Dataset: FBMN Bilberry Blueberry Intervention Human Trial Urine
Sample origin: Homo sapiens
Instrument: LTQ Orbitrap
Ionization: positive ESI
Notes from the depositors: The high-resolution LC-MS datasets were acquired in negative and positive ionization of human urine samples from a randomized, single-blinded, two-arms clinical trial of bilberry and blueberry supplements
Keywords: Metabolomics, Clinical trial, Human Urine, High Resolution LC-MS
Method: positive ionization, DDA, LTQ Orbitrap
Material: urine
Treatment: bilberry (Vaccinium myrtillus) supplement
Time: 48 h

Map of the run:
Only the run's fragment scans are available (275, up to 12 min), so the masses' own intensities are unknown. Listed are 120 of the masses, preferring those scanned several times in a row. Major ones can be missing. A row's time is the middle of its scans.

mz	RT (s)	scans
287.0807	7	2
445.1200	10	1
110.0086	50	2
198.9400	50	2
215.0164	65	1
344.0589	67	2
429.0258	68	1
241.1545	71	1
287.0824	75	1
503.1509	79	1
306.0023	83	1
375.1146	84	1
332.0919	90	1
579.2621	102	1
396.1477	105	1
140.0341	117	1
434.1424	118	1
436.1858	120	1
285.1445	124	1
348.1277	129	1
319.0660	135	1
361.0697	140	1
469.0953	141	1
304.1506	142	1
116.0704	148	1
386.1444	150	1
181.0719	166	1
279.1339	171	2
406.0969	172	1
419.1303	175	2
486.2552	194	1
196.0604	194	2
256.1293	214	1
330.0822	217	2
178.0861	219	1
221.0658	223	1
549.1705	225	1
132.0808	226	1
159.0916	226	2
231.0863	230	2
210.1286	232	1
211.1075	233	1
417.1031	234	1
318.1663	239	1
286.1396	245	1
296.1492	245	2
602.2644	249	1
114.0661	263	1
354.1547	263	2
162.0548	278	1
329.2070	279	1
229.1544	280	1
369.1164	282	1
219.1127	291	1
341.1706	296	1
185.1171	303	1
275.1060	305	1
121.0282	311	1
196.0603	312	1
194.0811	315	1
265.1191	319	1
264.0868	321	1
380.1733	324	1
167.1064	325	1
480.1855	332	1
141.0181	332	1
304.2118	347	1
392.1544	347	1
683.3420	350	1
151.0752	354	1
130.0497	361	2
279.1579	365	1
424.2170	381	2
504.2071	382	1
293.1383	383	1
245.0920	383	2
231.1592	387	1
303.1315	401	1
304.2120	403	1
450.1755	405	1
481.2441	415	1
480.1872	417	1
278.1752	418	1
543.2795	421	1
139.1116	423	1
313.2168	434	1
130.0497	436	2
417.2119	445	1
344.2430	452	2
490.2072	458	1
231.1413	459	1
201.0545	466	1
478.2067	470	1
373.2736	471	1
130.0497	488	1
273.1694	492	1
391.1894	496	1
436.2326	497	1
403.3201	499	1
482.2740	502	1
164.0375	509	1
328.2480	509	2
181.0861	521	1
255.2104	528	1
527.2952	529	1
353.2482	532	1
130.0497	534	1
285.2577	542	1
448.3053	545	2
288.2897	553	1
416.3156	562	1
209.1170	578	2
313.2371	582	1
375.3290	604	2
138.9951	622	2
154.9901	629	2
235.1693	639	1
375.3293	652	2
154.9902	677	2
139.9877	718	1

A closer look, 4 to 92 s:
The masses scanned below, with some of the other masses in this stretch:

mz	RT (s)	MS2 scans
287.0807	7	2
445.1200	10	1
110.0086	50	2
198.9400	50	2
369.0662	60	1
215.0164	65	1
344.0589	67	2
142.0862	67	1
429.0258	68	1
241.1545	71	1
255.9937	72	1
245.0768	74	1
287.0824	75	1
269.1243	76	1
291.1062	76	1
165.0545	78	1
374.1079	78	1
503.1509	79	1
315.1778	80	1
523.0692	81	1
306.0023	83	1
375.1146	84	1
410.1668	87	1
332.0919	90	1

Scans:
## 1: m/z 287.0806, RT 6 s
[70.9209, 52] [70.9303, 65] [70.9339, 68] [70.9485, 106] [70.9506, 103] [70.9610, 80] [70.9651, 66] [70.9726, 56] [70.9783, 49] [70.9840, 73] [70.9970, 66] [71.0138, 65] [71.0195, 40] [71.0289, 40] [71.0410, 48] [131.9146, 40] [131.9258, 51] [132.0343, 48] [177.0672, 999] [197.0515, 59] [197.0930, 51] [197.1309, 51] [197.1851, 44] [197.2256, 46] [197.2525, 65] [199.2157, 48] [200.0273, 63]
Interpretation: Best ion formula, uncertain: C9H21O6P2+. A better scan would help confirm this.
Fragment ions: 177.0672 C7H14O3P+
Structure candidates for C9H20O6P2 [M+H]+, most likely first: CCC1(COP(C)(=O)OC)COP(C)(=O)OC1, p=0.24; other, p=0.76

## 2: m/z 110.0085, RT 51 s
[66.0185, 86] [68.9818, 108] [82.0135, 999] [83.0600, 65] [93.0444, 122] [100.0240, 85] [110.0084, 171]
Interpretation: Reads as magnesium adduct ion (MgC3H4NO2+).

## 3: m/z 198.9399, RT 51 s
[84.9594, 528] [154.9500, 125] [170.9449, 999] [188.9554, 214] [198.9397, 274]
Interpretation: Reads as inorganic or metal-containing ion.

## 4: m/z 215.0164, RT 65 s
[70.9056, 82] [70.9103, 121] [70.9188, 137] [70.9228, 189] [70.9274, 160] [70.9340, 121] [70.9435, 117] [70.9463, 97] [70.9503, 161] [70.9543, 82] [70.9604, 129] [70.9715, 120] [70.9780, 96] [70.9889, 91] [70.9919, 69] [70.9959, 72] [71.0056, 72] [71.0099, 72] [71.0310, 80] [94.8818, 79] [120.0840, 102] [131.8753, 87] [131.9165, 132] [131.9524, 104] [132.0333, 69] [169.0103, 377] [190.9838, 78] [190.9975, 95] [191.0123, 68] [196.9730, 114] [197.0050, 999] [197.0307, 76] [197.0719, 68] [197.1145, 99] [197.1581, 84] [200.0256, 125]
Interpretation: C6H8NaO7+; most likely C6H8O7 as [M+Na]+. No structure assigned. Much of the strong signal is not assigned to this ion.

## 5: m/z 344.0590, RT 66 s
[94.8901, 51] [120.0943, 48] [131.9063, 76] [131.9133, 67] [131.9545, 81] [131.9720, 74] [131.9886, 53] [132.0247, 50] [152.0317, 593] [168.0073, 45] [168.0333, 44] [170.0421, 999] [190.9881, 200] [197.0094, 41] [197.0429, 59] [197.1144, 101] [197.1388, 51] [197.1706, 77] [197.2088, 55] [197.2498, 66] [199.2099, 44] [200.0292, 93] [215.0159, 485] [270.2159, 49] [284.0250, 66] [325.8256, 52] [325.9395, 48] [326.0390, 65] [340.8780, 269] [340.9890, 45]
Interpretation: Best ion formula, uncertain: C11H15NNaO10+.
Fragment ions: 152.0317 C5H7NNaO3+; 170.0421 C5H9NNaO4+; 215.0159 C6H8NaO7+

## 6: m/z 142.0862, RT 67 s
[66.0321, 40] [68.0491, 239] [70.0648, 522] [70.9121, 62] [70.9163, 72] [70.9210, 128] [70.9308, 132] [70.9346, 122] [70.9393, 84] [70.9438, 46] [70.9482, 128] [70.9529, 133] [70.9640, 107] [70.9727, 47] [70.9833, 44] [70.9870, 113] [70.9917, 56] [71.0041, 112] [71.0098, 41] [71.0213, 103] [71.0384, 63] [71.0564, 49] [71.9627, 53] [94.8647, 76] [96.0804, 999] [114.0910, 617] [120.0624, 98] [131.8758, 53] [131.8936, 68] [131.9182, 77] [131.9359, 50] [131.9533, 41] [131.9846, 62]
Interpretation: Composition C7H12NO2+; not identified further.
Fragment ions: 68.0491 C4H6N+ loss of C3H6O2; 70.0648 C4H8N+ loss of C3H4O2; 96.0804 C6H10N+ loss of CH2O2; 114.0910 C6H12NO+ loss of CO

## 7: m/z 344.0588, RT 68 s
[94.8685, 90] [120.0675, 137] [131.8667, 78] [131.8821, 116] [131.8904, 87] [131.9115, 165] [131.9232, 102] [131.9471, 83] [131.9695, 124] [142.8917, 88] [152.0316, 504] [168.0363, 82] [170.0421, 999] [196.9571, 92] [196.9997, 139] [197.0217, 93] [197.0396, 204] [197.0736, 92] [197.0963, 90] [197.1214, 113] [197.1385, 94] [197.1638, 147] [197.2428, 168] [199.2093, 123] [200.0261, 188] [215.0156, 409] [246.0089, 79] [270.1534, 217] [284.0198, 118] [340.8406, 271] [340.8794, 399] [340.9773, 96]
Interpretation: Best ion formula, uncertain: C11H15NNaO10+. Much of the strong signal is not assigned to this ion.

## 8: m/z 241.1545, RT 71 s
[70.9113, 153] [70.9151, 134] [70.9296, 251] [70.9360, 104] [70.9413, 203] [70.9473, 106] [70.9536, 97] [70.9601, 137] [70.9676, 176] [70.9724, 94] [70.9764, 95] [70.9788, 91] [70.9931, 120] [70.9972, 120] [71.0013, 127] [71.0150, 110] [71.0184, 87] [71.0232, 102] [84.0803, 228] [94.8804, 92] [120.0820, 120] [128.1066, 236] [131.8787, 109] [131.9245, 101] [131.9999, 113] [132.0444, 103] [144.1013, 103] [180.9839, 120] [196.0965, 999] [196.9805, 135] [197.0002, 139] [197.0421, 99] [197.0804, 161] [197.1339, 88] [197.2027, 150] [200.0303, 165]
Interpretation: Best ion formula, uncertain: C12H21N2O3+. Much of the strong signal is not assigned to this ion.

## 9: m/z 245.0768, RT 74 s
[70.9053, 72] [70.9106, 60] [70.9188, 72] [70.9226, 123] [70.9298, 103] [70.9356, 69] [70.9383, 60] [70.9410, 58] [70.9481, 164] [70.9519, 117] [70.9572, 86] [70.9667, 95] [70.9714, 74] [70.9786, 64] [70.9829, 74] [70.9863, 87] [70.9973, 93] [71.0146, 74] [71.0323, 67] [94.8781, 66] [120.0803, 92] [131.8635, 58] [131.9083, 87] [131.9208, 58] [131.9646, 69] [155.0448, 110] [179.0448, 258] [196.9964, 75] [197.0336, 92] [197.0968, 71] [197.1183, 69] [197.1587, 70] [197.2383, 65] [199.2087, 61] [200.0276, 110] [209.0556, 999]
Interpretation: [M+H]+ of C9H12N2O6; probably Pseudouridine, O=c1[nH]cc(C2OC(CO)C(O)C2O)c(=O)[nH]1 or a near isomer.
Fragment ions: 120.0803 C8H10N+; 155.0448 C6H7N2O3+ loss of C3H6O3; 179.0448 C8H7N2O3+; 209.0556 C9H9N2O4+ loss of 2 H2O
Structure candidates for C9H12N2O6 [M+H]+, most likely first: Pseudouridine, O=c1[nH]cc(C2OC(CO)C(O)C2O)c(=O)[nH]1, p=0.32; 5-(3,4,5-trihydroxyoxan-2-yl)-1H-pyrimidine-2,4-dione, O=c1[nH]cc(C2OCC(O)C(O)C2O)c(=O)[nH]1, p=0.19; NC(=O)c1coc(C2OC(CO)C(O)C2O)n1, p=0.05; other, p=0.44

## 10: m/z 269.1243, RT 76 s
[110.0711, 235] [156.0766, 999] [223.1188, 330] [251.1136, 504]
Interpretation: C11H16N4O4, seen as [M+H]+. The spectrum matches N-Acetyl-L-carnosine, CC(=O)NCCC(=O)NC(Cc1cnc[nH]1)C(=O)O (MSI level 2).
Fragment ions: 110.0711 C5H8N3+ histidine immonium; 156.0766 C6H10N3O2+ (*NC(Cc1cnc[nH]1)C(=O)O); 223.1188 C10H15N4O2+ loss of CH2O2; 251.1136 C11H15N4O3+ loss of H2O

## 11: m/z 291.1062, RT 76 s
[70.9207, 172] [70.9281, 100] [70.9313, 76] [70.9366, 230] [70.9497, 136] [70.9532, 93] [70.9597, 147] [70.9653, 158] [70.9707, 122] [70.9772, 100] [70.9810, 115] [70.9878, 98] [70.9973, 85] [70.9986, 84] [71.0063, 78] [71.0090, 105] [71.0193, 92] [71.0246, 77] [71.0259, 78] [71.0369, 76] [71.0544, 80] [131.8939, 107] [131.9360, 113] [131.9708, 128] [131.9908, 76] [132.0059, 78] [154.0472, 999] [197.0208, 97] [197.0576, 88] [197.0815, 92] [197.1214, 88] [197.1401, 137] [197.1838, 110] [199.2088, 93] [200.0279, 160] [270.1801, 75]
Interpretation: Appears at about the same time as scan 10, and the two masses fit one molecule, C11H16N4O4, as [M+H]+ there and [M+Na]+ here. That would make the ion C11H16N4NaO4+.

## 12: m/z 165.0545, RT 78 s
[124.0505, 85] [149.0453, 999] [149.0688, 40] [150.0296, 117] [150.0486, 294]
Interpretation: Best ion formula, uncertain: C9H9O3+. Much of the strong signal is not assigned to this ion.

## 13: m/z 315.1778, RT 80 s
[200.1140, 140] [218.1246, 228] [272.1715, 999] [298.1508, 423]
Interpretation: Neutral losses: NH3 to 298.1508, HNCO to 272.1715.

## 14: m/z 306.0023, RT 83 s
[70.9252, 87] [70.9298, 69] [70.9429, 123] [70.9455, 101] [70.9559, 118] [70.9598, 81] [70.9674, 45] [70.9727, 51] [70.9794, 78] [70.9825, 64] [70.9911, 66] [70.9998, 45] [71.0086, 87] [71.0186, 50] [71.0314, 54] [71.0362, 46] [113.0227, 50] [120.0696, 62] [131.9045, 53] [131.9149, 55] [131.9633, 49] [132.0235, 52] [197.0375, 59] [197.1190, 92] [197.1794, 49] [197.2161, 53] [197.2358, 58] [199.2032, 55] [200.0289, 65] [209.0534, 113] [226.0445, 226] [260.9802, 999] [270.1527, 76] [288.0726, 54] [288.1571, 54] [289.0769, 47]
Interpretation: Neutral losses: CH3NO to 260.9802, SO3 to 226.0445.

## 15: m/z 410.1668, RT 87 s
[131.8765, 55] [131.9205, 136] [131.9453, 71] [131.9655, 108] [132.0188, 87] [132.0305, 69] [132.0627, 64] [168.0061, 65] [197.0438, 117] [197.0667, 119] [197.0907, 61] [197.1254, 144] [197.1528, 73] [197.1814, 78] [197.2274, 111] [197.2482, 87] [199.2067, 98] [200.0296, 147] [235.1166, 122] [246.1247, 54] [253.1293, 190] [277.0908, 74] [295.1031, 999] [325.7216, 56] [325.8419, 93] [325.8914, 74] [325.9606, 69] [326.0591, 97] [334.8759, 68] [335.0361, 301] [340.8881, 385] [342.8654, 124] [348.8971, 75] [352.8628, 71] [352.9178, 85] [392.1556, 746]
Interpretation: [M+H]+ of C17H23N5O7; best candidate, uncertain: Queuosine, N=c1nc(O)c2c(CNC3C=CC(O)C3O)cn(C3OC(CO)C(O)C3O)c2[nH]1.
Fragment ions: 197.0438 C9H9O5+; 197.0667 C7H9N4O3+; 197.0907 C9H13N2O3+; 197.1528 C12H21O2+; 235.1166 C10H19O6+; 253.1293 C11H17N4O3+; 295.1031 C12H15N4O5+; 392.1556 C17H22N5O6+ loss of H2O
Structure candidates for C17H23N5O7 [M+H]+, most likely first: Queuosine, N=c1nc(O)c2c(CNC3C=CC(O)C3O)cn(C3OC(CO)C(O)C3O)c2[nH]1, p=0.69; other, p=0.31

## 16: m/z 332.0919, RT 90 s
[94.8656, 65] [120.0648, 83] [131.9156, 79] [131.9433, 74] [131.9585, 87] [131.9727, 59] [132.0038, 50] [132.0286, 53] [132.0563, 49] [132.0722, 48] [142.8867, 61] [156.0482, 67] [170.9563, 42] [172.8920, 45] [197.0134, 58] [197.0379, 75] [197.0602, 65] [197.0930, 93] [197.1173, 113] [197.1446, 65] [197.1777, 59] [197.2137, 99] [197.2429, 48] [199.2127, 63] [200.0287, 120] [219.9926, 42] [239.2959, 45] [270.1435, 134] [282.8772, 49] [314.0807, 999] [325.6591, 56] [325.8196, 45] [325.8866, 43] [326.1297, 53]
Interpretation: Neutral losses: H2O to 314.0807.

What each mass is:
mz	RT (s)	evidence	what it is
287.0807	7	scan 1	tentatively C9H21O6P2+
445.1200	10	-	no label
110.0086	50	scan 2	probably a magnesium adduct ion
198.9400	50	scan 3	probably an inorganic or metal-containing ion
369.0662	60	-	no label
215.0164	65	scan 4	probably C6H8O7 [M+Na]+ (the spectrum may be mixed)
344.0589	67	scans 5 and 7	tentatively C11H15NNaO10+
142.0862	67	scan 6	C7H12NO2+
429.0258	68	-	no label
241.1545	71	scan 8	tentatively C12H21N2O3+ (the spectrum may be mixed)
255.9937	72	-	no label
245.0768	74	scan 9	likely Pseudouridine or an isomer, C9H12N2O6 [M+H]+
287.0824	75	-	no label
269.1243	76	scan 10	putatively N-Acetyl-L-carnosine, C11H16N4O4 [M+H]+
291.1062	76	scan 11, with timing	probably [M+Na]+ of the molecule that gives 269.1243 (putatively N-Acetyl-L-carnosine)
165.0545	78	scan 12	tentatively C9H9O3+ (the spectrum may be mixed)
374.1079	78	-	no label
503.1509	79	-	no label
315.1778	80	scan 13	no label
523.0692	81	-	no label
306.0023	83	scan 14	no label
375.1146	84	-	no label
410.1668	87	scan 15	tentatively Queuosine, C17H23N5O7 [M+H]+
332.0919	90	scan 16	no label

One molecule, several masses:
- At 76 s, 2 masses probably come from one molecule, putatively N-Acetyl-L-carnosine (C11H16N4O4): 269.1243 [M+H]+ and 291.1062 [M+Na]+.